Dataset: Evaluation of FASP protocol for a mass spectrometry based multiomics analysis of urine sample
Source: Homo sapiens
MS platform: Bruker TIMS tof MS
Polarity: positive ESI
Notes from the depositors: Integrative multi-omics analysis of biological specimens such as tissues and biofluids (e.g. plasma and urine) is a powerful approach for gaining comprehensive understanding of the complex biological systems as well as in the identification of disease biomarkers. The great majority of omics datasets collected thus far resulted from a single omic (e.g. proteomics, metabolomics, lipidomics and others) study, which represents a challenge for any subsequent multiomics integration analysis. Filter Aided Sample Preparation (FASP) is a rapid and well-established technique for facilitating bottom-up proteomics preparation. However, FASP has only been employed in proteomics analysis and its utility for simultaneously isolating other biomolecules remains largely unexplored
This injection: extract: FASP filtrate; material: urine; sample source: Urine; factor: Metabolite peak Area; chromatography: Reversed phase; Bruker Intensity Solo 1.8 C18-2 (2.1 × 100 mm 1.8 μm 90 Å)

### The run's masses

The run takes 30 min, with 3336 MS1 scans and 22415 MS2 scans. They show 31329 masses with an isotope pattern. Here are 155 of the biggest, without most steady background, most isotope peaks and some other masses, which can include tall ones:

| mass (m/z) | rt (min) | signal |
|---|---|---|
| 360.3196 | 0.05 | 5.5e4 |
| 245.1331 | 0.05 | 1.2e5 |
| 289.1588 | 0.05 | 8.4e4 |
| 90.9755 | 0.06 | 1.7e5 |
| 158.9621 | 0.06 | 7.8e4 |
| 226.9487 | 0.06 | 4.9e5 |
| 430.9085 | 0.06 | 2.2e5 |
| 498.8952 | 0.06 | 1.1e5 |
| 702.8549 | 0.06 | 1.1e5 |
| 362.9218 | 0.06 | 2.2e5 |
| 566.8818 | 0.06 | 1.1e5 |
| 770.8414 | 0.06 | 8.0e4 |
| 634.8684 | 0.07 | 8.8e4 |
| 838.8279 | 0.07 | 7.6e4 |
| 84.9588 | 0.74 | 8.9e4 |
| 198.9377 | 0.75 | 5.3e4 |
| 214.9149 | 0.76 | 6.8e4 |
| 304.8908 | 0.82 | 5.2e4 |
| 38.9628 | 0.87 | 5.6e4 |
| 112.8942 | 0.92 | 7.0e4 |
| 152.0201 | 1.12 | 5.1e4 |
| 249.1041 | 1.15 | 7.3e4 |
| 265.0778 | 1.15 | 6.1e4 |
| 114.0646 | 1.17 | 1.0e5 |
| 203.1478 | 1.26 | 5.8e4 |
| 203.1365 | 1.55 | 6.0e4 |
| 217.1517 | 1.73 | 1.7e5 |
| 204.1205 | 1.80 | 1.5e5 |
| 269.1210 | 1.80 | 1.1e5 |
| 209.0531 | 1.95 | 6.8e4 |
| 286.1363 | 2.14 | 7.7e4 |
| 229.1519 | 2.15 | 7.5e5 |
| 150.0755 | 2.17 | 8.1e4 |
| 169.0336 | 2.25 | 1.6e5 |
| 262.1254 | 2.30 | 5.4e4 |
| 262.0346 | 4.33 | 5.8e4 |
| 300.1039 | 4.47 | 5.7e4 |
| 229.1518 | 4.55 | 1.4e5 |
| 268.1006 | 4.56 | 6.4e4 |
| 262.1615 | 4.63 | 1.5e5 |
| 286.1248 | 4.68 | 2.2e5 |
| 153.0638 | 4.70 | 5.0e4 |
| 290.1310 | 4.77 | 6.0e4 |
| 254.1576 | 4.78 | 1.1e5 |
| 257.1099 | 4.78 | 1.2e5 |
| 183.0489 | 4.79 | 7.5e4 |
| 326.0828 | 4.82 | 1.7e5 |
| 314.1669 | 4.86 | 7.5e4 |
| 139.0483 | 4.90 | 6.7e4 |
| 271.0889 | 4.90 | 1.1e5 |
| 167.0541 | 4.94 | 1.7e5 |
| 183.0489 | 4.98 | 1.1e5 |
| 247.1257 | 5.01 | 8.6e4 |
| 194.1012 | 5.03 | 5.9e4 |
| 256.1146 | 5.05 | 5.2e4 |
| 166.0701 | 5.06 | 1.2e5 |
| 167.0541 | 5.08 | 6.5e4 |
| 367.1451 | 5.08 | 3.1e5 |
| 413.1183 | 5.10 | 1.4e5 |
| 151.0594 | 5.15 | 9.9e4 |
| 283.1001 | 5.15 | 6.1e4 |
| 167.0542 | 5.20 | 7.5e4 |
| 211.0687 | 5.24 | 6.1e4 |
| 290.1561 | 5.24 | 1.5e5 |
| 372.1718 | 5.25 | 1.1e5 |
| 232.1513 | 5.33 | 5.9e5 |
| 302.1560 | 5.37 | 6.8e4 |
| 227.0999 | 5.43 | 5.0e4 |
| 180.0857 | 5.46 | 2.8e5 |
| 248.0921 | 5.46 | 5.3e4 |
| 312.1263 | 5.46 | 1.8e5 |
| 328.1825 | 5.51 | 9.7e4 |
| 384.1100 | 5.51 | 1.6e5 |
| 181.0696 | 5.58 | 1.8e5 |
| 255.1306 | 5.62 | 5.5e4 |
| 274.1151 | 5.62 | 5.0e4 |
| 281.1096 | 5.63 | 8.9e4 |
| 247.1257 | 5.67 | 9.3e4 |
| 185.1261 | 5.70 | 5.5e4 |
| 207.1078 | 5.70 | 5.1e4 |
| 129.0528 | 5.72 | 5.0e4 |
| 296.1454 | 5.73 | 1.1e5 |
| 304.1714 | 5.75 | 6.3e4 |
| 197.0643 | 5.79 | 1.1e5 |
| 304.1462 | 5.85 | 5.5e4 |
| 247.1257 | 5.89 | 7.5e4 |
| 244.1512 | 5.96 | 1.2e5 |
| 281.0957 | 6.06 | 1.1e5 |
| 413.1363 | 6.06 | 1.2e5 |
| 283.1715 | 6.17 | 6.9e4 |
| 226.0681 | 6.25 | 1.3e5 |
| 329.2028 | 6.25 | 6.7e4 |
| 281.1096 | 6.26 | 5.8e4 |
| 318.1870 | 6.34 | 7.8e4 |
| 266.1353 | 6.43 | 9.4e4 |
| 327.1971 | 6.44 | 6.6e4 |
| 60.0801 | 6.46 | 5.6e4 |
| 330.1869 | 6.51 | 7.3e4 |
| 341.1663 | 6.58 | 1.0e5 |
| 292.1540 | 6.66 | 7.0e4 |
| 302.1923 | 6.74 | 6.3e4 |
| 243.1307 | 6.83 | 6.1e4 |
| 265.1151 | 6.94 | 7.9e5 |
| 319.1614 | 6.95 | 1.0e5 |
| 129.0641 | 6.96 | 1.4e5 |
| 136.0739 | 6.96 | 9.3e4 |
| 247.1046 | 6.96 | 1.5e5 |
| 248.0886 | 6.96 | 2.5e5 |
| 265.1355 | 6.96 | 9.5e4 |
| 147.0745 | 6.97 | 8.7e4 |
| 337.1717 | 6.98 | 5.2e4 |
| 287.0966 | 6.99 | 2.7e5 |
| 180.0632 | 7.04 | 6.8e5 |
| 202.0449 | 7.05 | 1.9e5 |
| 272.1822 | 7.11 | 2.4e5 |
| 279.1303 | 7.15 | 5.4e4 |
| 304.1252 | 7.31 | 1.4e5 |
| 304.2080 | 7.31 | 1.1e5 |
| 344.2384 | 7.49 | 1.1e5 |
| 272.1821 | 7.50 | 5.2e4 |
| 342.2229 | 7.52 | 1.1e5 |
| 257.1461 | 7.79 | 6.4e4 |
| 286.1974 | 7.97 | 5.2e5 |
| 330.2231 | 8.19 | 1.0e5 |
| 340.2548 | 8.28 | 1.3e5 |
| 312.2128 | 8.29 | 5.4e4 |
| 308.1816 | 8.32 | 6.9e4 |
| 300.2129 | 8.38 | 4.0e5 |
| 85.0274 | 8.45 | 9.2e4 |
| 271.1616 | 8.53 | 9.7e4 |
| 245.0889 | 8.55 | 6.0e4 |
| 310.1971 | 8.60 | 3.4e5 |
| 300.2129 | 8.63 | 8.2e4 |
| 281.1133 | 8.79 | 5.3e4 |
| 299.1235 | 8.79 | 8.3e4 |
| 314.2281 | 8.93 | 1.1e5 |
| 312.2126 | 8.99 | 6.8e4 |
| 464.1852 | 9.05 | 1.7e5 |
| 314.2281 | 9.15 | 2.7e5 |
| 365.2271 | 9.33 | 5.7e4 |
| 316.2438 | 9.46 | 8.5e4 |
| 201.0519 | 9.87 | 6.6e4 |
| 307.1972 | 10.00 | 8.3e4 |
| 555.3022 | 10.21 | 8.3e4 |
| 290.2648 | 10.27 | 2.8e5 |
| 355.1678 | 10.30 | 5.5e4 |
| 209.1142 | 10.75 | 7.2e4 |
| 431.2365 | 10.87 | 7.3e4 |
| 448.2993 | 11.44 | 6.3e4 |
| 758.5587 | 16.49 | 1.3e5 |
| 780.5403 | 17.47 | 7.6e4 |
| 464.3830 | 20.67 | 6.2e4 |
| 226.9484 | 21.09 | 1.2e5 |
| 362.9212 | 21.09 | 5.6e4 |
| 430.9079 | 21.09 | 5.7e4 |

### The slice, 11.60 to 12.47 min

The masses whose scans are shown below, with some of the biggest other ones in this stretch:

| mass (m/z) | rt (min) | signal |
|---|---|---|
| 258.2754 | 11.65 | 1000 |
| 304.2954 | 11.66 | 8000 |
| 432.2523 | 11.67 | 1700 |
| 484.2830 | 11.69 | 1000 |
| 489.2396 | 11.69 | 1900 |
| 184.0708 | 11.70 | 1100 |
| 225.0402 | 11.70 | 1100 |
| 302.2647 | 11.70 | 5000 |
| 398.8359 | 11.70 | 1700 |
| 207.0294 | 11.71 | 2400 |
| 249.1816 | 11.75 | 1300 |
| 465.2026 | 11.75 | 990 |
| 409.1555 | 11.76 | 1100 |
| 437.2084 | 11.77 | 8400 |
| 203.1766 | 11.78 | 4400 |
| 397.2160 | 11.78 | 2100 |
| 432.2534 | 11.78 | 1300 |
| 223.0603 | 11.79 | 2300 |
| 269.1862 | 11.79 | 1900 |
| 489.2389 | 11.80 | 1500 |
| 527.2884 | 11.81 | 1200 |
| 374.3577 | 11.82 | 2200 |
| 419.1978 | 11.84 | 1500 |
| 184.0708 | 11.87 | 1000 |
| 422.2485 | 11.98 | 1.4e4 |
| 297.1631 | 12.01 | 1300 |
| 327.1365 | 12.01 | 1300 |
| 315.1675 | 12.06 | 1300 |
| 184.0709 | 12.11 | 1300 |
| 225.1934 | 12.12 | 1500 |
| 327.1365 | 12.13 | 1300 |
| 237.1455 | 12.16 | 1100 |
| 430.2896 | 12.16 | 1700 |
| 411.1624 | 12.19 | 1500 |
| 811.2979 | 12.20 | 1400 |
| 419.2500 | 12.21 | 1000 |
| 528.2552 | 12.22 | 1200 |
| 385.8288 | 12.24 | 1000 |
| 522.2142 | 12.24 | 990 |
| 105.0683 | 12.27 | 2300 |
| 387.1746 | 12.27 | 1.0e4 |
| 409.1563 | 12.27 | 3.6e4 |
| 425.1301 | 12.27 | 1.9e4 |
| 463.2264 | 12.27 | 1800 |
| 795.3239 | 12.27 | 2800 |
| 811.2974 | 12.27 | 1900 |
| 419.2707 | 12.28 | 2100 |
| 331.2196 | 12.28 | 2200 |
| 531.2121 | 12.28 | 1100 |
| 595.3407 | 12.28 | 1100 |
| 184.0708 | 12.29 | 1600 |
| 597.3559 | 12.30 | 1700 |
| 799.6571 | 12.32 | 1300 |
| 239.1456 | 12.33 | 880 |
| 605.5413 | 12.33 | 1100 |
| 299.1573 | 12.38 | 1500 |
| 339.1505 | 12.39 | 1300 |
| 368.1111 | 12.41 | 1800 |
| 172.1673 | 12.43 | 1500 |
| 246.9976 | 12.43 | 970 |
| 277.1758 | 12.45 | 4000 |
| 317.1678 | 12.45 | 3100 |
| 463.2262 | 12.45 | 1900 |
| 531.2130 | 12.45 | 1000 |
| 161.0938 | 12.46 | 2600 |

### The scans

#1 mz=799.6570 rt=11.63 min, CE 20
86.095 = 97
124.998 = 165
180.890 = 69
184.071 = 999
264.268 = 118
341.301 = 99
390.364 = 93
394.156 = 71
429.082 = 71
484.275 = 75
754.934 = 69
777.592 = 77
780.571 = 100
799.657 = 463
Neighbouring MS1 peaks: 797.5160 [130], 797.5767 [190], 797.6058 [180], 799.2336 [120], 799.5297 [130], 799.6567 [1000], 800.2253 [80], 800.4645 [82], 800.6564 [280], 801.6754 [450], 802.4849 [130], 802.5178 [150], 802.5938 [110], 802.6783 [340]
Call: Ion formula probably C46H92N2O6P+. Confidence 0.60.
Assigned peaks: 799.657: precursor; 341.301: C21H41O3+; 264.268: C18H34N+; 184.071: C5H15NO4P+; 86.095: C5H12N+

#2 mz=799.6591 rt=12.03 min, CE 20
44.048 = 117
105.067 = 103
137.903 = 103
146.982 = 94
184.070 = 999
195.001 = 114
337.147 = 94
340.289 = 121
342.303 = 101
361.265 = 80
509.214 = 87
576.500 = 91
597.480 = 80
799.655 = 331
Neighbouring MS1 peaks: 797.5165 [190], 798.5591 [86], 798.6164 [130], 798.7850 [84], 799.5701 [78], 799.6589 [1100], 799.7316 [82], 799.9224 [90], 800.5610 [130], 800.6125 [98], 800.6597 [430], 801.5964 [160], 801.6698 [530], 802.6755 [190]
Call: C46H92N2O6P+; most likely C46H91N2O6P as [M+H]+. No structure assigned. Confidence 0.75.
Assigned peaks: 184.070: C5H15NO4P+; 146.982: C4H4O4P+; 105.067: C3H9N2O2+; 44.048: C2H6N+

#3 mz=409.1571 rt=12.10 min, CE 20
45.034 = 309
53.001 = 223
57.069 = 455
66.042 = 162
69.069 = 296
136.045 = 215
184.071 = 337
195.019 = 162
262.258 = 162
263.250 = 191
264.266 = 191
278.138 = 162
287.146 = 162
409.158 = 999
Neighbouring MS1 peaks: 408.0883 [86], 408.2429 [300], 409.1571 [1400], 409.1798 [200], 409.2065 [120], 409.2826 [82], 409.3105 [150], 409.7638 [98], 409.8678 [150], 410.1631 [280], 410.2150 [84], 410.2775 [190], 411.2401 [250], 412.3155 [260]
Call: Small ions: 69.069 C5H9+, 57.069 C4H9+, 45.034 C2H5O+. No formula scored well. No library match.

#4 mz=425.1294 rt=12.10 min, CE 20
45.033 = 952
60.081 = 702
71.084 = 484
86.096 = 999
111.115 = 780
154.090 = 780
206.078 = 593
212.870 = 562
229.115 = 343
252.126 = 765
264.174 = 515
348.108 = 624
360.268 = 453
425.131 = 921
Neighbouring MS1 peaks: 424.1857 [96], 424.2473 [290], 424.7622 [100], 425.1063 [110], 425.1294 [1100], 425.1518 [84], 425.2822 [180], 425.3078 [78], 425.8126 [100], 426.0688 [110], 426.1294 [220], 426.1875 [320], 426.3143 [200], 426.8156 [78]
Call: Small ions: 111.115 C8H15+, 86.096 C5H12N+, 71.084 C5H11+, 60.081 C3H10N+, 45.033 C2H5O+. Possible markers: 86.096 (leucine or isoleucine immonium). No formula scored well. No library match.

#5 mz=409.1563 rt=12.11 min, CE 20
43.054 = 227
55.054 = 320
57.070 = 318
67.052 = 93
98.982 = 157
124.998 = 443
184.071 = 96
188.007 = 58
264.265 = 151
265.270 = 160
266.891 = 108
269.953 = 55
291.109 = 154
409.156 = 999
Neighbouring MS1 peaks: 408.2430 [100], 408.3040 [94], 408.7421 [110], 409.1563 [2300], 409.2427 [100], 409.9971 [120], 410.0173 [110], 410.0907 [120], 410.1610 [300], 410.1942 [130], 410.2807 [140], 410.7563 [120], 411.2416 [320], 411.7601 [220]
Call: Ion formula probably C22H26NaO6+. A better scan would help confirm this. Confidence 0.82.
Assigned peaks: 409.156: precursor; 57.070: C4H9+; 55.054: C4H7+; 43.054: C3H7+

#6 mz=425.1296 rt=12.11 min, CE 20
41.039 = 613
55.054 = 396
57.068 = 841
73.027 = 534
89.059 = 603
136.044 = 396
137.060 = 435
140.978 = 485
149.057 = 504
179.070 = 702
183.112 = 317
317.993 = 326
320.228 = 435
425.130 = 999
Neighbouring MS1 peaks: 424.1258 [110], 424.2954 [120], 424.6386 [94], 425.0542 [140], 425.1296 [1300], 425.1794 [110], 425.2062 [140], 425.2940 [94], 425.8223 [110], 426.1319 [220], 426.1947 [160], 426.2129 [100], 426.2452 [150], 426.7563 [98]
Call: Appears at about the same time as scan 5, and together they fit one molecule, C22H26O6, as [M+Na]+ there and [M+K]+ here. So this ion is probably C22H26KO6+.
Assigned peaks: 425.130: precursor; 179.070: C10H11O3+; 137.060: C8H9O2+; 73.027: C3H5O2+; 57.068: C4H9+; 55.054: C4H7+; 41.039: C3H5+

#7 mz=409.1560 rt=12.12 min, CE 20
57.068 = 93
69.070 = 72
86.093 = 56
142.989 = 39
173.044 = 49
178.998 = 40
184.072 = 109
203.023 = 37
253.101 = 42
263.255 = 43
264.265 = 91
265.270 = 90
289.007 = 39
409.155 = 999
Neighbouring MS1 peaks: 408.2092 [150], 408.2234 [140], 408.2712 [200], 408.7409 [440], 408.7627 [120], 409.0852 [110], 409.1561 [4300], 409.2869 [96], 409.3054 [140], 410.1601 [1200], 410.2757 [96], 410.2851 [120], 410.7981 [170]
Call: Small ions: 69.070 C5H9+, 57.068 C4H9+. No formula scored well. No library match.

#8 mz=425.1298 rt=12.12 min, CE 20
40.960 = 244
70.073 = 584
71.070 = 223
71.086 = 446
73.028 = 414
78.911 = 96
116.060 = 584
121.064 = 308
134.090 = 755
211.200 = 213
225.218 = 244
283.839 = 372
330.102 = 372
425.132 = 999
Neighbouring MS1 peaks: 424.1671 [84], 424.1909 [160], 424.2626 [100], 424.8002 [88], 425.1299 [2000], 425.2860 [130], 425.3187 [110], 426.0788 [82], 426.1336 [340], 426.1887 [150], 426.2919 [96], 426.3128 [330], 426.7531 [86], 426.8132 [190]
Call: Comes out with scan 5, and the two masses fit one molecule, C22H26O6, as [M+Na]+ there and [M+K]+ here. Without that clue: Small ions: 73.028 C3H5O2+, 71.086 C5H11+. No formula scored well. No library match.

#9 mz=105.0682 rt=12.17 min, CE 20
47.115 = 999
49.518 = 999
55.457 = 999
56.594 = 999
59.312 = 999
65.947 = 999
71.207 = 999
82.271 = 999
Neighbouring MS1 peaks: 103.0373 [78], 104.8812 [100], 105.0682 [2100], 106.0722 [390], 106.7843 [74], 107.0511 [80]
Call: Ion formula probably C8H9+. A better scan would help confirm this. Some main peaks are unassigned, so the spectrum may be mixed.

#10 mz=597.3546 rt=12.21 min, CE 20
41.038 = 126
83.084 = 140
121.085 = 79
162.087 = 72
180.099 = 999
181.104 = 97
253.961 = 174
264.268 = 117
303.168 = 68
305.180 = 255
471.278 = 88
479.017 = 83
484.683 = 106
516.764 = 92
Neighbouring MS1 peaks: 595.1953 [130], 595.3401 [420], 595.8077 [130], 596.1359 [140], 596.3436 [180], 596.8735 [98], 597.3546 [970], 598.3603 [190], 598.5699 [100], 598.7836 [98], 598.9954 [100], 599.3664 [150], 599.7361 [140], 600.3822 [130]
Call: [M+H]+ of C33H48N4O6; best candidate, uncertain: Stercobilinogen, CCC1C(=O)NC(Cc2[nH]c(Cc3[nH]c(CC4NC(=O)C(C)C4CC)c(C)c3CCC(=O)O)c(CCC(=O)O)c2C)C1C. Confidence 0.65. Class: Tetrapyrroles and derivatives. A better scan would help confirm this.
Assigned peaks: 471.278: C27H39N2O5+; 305.180: C12H25N4O5+; 264.268: C18H34N+; 162.087: C5H12N3O3+; 121.085: C5H13O3+; 83.084: C6H11+; 41.038: C3H5+
Chance of each structure for C33H48N4O6 [M+H]+: Stercobilinogen, CCC1C(=O)NC(Cc2[nH]c(Cc3[nH]c(CC4NC(=O)C(C)C4CC)c(C)c3CCC(=O)O)c(CCC(=O)O)c2C)C1C (0.65); not listed (0.35)

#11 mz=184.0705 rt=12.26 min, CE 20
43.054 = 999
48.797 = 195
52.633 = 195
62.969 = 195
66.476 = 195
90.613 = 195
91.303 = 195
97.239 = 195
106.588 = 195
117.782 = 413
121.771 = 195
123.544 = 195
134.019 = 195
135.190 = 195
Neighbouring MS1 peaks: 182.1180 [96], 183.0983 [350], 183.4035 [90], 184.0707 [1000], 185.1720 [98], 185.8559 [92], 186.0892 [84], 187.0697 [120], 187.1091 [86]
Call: Comes out with scan 5, whose fragments include this mass, so it may be a piece broken off in the ion source. Going by this scan only: Ion formula C5H15NO4P+; adduct and structure open. Possibly formed in the source. Some main peaks are unassigned, so the spectrum may be mixed.

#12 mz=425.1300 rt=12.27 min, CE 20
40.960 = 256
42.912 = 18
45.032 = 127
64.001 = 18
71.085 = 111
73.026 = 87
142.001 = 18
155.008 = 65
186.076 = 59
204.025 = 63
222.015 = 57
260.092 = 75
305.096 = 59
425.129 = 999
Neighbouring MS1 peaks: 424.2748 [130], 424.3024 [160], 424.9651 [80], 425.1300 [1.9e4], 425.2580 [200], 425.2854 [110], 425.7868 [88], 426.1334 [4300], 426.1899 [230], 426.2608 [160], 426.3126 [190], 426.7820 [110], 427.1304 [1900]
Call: Comes out with scan 5, and the two masses fit one molecule, C22H26O6, as [M+Na]+ there and [M+K]+ here. So this ion is probably C22H26KO6+.

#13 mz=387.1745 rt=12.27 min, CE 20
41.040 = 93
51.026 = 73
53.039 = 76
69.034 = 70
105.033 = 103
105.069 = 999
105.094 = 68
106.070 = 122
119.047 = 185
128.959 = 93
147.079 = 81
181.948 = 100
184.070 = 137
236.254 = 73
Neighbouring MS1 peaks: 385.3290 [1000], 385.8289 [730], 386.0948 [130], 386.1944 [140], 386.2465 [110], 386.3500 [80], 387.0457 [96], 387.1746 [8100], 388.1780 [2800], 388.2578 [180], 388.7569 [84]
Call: Elutes with scan 5, and together they fit one molecule, C22H26O6, as [M+Na]+ there and [M+H]+ here. The ion is then C22H27O6+.
Assigned peaks: 147.079: C10H11O+; 119.047: C8H7O+; 105.069: C8H9+; 105.033: C7H5O+; 69.034: C4H5O+; 53.039: C4H5+; 41.040: C3H5+
Chance of each structure for C22H26O6 [M+H]+: Cc1ccc(C2OC3COC(c4ccc(C)cc4)OC3C(C(O)CO)O2)cc1 (0.46); Cc1ccc(C2OCC(C3OC(c4ccc(C)cc4)OC3C(O)CO)O2)cc1 (0.05); Cc1ccc(C2OCC(C(O)C(O)C3COC(c4ccc(C)cc4)O3)O2)cc1 (0.03); not listed (0.46)

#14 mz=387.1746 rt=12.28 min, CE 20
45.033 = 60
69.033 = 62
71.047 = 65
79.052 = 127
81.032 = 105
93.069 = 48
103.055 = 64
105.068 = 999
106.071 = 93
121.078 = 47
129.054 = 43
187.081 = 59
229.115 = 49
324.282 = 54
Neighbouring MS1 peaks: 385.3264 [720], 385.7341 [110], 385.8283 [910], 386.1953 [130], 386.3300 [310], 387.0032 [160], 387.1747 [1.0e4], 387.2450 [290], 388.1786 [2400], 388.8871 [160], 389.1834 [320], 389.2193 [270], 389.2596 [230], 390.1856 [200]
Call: Appears at about the same time as scan 5, and together they fit one molecule, C22H26O6, as [M+Na]+ there and [M+H]+ here. That would make the ion C22H27O6+.
Assigned peaks: 129.054: C6H9O3+; 105.068: C8H9+; 103.055: C8H7+; 93.069: C7H9+; 81.032: C5H5O+; 79.052: C6H7+; 71.047: C4H7O+; 69.033: C4H5O+; 45.033: C2H5O+
Chance of each structure for C22H26O6 [M+H]+: Cc1ccc(C2OC3COC(c4ccc(C)cc4)OC3C(C(O)CO)O2)cc1 (0.46); Cc1ccc(C2OCC(C3OC(c4ccc(C)cc4)OC3C(O)CO)O2)cc1 (0.05); Cc1ccc(C2OCC(C(O)C(O)C3COC(c4ccc(C)cc4)O3)O2)cc1 (0.03); not listed (0.46)

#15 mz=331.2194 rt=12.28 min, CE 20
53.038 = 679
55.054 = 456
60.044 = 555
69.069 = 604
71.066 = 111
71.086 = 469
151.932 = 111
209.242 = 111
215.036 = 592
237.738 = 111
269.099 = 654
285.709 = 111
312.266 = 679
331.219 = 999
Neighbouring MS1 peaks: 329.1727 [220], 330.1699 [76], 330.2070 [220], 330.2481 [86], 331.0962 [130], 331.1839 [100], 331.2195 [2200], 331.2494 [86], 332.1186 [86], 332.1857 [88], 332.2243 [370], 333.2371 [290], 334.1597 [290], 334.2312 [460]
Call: Small ions: 71.086 C5H11+, 69.069 C5H9+, 60.044 C2H6NO+, 55.054 C4H7+. No formula scored well. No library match.

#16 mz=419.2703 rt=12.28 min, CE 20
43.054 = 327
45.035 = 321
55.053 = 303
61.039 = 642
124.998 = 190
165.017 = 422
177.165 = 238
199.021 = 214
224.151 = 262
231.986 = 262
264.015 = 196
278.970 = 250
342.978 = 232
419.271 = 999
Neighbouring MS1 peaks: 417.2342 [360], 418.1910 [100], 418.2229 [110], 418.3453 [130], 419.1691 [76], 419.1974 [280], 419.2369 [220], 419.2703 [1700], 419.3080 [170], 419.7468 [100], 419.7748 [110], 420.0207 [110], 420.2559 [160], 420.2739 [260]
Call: Small ions: 55.053 C4H7+, 43.054 C3H7+. No formula scored well. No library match.

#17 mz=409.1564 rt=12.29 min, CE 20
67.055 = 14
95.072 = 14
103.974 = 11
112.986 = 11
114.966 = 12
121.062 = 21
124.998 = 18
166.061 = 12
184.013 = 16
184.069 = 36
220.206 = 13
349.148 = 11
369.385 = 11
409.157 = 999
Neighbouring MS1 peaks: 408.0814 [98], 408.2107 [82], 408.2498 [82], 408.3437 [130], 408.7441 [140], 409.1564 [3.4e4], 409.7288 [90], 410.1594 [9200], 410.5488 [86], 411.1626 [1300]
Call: Elutes with scan 13, and together they fit one molecule, C22H26O6, as [M+H]+ there and [M+Na]+ here. That would make the ion C22H26NaO6+.
Assigned peaks: 409.157: precursor; 121.062: C6H10NaO+; 112.986: C4HO4+; 67.055: C5H7+

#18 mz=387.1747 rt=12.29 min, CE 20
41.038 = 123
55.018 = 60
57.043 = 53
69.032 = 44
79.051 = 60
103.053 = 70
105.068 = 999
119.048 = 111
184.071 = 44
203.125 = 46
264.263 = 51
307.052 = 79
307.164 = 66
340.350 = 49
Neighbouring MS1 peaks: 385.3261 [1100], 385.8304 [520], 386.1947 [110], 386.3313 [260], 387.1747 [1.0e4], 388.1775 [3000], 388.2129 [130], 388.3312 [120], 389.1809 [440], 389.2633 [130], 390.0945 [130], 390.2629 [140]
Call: Comes out with scan 5, and together they fit one molecule, C22H26O6, as [M+Na]+ there and [M+H]+ here. That would make the ion C22H27O6+.
Assigned peaks: 307.164: C21H23O2+ (loss of CH4O4); 203.125: C10H19O4+; 119.048: C8H7O+; 105.068: C8H9+; 103.053: C8H7+; 69.032: C4H5O+; 55.018: C3H3O+; 41.038: C3H5+
Chance of each structure for C22H26O6 [M+H]+: Cc1ccc(C2OC3COC(c4ccc(C)cc4)OC3C(C(O)CO)O2)cc1 (0.46); Cc1ccc(C2OCC(C3OC(c4ccc(C)cc4)OC3C(O)CO)O2)cc1 (0.05); Cc1ccc(C2OCC(C(O)C(O)C3COC(c4ccc(C)cc4)O3)O2)cc1 (0.03); not listed (0.46)

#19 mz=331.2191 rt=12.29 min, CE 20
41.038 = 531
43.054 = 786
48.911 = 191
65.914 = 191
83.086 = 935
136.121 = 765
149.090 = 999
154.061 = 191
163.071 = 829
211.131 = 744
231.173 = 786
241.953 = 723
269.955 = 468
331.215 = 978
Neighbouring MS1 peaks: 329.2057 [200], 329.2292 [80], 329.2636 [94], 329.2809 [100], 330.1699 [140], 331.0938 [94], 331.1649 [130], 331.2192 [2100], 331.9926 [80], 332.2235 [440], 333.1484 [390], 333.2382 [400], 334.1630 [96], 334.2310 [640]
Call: Small ions: 83.086 C6H11+, 43.054 C3H7+, 41.038 C3H5+. No formula scored well. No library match.

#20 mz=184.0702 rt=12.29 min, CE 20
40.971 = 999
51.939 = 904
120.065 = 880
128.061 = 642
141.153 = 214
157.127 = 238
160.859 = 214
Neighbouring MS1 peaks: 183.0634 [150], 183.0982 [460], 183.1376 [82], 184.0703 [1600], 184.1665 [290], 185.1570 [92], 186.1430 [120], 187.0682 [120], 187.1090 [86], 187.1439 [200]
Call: Elutes with scan 13, whose fragments include this mass, so it may be a piece broken off in the ion source. From this scan alone: Ion formula C5H15NO4P+; adduct and structure open. Possibly formed in the source. Some main peaks are unassigned, so the spectrum may be mixed.

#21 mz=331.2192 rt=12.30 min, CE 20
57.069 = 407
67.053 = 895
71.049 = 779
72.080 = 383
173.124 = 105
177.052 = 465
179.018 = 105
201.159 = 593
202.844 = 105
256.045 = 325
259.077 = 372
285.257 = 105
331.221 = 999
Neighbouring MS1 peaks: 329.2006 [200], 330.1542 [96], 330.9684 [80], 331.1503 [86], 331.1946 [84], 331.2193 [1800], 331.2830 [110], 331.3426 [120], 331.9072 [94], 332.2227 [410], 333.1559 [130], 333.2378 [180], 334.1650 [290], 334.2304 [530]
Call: Small ions: 72.080 C4H10N+, 57.069 C4H9+. Formula candidates: C16H31N2O5+ 0.30. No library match.

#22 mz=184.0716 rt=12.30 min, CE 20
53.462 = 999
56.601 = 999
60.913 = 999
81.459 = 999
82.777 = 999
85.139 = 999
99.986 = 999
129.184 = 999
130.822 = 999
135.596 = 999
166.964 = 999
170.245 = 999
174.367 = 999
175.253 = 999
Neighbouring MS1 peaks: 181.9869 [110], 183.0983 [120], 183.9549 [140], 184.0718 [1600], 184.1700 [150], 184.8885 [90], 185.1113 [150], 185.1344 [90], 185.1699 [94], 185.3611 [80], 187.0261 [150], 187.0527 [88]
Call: Appears at about the same time as scan 13, which has this ion among its fragments, so it may be a piece formed before the scan. Going by this scan only: Ion formula C5H15NO4P+; adduct and structure open. Possibly formed in the source. Some main peaks are unassigned, so the spectrum may be mixed.

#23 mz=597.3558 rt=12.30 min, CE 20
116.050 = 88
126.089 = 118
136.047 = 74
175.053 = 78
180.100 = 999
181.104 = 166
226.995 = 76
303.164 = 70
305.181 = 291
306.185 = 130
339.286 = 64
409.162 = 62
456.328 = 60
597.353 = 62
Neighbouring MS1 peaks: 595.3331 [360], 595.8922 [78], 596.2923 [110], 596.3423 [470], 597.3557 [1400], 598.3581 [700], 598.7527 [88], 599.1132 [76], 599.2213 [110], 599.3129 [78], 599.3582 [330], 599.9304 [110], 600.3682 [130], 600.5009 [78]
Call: [M+H]+ of C33H48N4O6; best candidate, uncertain: Stercobilinogen, CCC1C(=O)NC(Cc2[nH]c(Cc3[nH]c(CC4NC(=O)C(C)C4CC)c(C)c3CCC(=O)O)c(CCC(=O)O)c2C)C1C. Confidence 0.66. Class: Tetrapyrroles and derivatives. A better scan would help confirm this.
Assigned peaks: 409.162: C24H25O6+; 339.286: C21H39O3+; 303.164: C12H23N4O5+; 116.050: C8H6N+
Chance of each structure for C33H48N4O6 [M+H]+: Stercobilinogen, CCC1C(=O)NC(Cc2[nH]c(Cc3[nH]c(CC4NC(=O)C(C)C4CC)c(C)c3CCC(=O)O)c(CCC(=O)O)c2C)C1C (0.66); not listed (0.34)

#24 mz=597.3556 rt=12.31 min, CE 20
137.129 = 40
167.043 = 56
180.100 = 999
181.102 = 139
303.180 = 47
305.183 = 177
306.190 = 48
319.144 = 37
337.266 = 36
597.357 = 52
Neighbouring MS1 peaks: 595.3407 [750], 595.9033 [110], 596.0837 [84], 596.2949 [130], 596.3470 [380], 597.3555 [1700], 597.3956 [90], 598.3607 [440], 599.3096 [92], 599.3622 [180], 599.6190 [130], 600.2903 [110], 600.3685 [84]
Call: [M+H]+ of C33H48N4O6; best candidate, uncertain: Stercobilinogen, CCC1C(=O)NC(Cc2[nH]c(Cc3[nH]c(CC4NC(=O)C(C)C4CC)c(C)c3CCC(=O)O)c(CCC(=O)O)c2C)C1C. Confidence 0.66. Class: Tetrapyrroles and derivatives. A better scan would help confirm this.
Assigned peaks: 597.357: precursor; 306.190: C14H28NO6+; 180.100: C10H14NO2+; 167.043: C7H7N2O3+
Chance of each structure for C33H48N4O6 [M+H]+: Stercobilinogen, CCC1C(=O)NC(Cc2[nH]c(Cc3[nH]c(CC4NC(=O)C(C)C4CC)c(C)c3CCC(=O)O)c(CCC(=O)O)c2C)C1C (0.66); not listed (0.34)

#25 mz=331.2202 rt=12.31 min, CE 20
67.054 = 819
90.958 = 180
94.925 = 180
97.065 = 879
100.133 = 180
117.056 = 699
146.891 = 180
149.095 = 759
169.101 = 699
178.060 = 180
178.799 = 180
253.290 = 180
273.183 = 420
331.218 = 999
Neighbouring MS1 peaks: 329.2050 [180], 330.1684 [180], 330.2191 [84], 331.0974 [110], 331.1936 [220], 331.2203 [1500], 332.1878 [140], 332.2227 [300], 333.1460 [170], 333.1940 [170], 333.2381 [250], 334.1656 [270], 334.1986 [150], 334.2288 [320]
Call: Formula candidates: C16H31N2O5+ 0.53. Top candidate: [M+H]+ of C16H30N2O5. Under C16H31N2O5+: fragment formulas: 273.183 C13H25N2O4+, 169.101 C13H13+, 149.095 C10H13O+, 97.065 C6H9O+, 67.054 C5H7+. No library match.

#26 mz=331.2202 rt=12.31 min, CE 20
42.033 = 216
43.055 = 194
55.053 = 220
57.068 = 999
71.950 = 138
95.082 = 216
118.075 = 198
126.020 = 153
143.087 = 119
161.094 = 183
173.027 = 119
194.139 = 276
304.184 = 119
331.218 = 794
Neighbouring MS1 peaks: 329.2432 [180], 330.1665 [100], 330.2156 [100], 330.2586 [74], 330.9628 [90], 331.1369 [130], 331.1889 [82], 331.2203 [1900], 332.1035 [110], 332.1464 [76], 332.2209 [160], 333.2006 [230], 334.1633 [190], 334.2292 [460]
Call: Small ions: 57.068 C4H9+, 55.053 C4H7+, 43.055 C3H7+, 42.033 C2H4N+. Formula candidates: C16H31N2O5+ 0.28. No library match.

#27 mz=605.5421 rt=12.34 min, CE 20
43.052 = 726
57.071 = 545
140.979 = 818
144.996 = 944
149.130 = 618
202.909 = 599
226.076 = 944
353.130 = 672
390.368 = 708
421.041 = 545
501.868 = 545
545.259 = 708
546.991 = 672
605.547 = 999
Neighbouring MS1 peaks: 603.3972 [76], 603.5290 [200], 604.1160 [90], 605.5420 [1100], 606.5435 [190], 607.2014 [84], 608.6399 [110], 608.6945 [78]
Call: Small ions: 57.071 C4H9+, 43.052 C3H7+. No formula scored well. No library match.

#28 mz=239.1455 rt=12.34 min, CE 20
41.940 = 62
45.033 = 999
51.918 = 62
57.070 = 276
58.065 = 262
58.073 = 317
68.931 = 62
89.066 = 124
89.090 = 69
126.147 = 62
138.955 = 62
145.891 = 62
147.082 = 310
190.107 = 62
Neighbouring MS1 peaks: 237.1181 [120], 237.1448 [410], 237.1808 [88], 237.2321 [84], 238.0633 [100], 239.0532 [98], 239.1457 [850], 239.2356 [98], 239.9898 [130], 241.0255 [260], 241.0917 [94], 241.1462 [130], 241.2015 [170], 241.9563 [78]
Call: Ion formula probably C14H21O3+. The selected precursor is its M+2 isotope peak. Confidence 0.64.

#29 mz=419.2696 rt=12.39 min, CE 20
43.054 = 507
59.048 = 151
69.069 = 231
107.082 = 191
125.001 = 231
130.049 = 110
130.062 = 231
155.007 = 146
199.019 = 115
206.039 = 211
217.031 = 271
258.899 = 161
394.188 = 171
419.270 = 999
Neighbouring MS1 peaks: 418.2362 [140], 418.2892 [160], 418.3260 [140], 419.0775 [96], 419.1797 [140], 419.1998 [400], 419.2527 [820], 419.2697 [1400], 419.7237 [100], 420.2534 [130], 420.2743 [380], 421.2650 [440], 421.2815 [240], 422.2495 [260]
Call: Small ions: 69.069 C5H9+, 59.048 C3H7O+, 43.054 C3H7+. No formula scored well. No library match. The spectrum may be mixed.

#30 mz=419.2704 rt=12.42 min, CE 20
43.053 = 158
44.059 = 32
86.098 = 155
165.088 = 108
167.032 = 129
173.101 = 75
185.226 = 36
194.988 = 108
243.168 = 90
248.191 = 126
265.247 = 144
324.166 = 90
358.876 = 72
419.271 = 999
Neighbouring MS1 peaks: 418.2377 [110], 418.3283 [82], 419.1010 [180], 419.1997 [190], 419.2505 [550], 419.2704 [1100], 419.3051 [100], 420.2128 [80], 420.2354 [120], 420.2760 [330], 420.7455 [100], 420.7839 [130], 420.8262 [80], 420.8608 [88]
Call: Small ions: 86.098 C5H12N+, 43.053 C3H7+. Possible markers: 86.098 (leucine or isoleucine immonium). No formula scored well. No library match. The spectrum may be mixed.

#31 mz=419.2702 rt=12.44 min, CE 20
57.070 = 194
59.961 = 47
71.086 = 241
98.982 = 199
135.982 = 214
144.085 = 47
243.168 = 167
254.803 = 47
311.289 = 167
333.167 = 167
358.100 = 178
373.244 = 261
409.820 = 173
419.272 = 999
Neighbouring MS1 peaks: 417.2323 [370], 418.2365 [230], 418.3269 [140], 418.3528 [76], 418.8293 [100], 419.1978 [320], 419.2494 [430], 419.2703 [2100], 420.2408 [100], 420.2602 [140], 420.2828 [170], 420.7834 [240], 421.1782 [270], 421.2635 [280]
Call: Small ions: 71.086 C5H11+, 57.070 C4H9+. No formula scored well. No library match.

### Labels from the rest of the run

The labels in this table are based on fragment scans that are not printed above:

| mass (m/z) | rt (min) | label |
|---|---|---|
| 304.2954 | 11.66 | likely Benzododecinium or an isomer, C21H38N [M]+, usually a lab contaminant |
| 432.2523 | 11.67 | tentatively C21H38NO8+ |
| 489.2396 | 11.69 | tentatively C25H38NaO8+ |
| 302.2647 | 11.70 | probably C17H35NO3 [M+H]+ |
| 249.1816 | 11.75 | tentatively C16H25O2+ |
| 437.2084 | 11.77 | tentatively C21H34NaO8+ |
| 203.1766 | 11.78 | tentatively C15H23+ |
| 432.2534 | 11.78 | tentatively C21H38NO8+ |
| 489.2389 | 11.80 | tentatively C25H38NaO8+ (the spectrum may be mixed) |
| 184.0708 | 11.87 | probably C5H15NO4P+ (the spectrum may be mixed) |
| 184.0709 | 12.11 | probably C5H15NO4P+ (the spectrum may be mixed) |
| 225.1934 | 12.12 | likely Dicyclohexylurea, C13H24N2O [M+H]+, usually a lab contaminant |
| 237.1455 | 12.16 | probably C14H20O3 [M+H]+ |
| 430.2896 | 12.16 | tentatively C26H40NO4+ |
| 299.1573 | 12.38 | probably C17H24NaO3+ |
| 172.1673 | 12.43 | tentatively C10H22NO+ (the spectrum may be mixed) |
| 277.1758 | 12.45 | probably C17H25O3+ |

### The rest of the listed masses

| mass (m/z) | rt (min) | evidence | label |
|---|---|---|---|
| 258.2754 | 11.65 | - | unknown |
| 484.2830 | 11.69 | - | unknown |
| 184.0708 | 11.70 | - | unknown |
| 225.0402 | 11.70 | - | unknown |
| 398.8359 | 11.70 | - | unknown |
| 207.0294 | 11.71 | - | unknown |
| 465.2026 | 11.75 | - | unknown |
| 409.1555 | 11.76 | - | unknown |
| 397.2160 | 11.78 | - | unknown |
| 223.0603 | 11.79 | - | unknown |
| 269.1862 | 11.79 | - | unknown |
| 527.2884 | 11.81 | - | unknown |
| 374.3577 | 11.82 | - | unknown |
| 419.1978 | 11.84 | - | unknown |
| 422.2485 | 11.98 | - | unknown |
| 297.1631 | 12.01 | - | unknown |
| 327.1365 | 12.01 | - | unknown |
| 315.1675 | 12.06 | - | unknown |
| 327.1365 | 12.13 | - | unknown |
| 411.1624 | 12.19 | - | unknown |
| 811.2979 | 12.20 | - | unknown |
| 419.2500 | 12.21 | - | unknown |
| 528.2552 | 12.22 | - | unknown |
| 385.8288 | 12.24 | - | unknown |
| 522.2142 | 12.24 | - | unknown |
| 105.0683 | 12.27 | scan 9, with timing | C8H9+, probably an in-source fragment of the molecule that gives 387.1746 (C22H26O6) |
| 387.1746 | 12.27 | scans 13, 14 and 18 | probably C22H26O6 [M+H]+ |
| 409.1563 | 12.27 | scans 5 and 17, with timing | probably [M+Na]+ of the molecule that gives 387.1746 (C22H26O6) |
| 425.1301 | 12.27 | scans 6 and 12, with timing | probably [M+K]+ of the molecule that gives 387.1746 (C22H26O6) |
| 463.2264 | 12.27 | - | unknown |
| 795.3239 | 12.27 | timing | probably [2M+Na]+ of the molecule that gives 387.1746 (C22H26O6) |
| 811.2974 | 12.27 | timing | probably [2M+K]+ of the molecule that gives 387.1746 (C22H26O6) |
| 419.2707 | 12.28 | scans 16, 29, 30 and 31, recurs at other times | unknown (perhaps background, or a peak's tail) |
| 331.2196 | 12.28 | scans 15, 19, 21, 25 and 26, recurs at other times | unknown (perhaps background, or a peak's tail) |
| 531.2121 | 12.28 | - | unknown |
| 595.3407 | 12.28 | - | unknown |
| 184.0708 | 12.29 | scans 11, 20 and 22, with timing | C5H15NO4P+, probably an in-source fragment of the molecule that gives 387.1746 (C22H26O6) |
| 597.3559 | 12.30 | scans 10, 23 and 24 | tentatively Stercobilinogen, C33H48N4O6 [M+H]+ |
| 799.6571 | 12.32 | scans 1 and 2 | probably C46H91N2O6P [M+H]+ |
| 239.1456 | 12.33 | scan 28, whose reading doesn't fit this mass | unknown |
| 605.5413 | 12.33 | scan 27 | unknown |
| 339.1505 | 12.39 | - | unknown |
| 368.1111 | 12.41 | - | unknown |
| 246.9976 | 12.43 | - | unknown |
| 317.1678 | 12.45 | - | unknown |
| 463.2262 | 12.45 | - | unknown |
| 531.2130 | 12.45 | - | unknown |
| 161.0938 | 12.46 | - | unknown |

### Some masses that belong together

- At 12.27 min, 7 masses probably come from one molecule, C22H26O6: 387.1746 [M+H]+, 409.1563 [M+Na]+, 425.1301 [M+K]+, 795.3239 [2M+Na]+, 811.2974 [2M+K]+, 105.0683 fragment and 184.0708 fragment.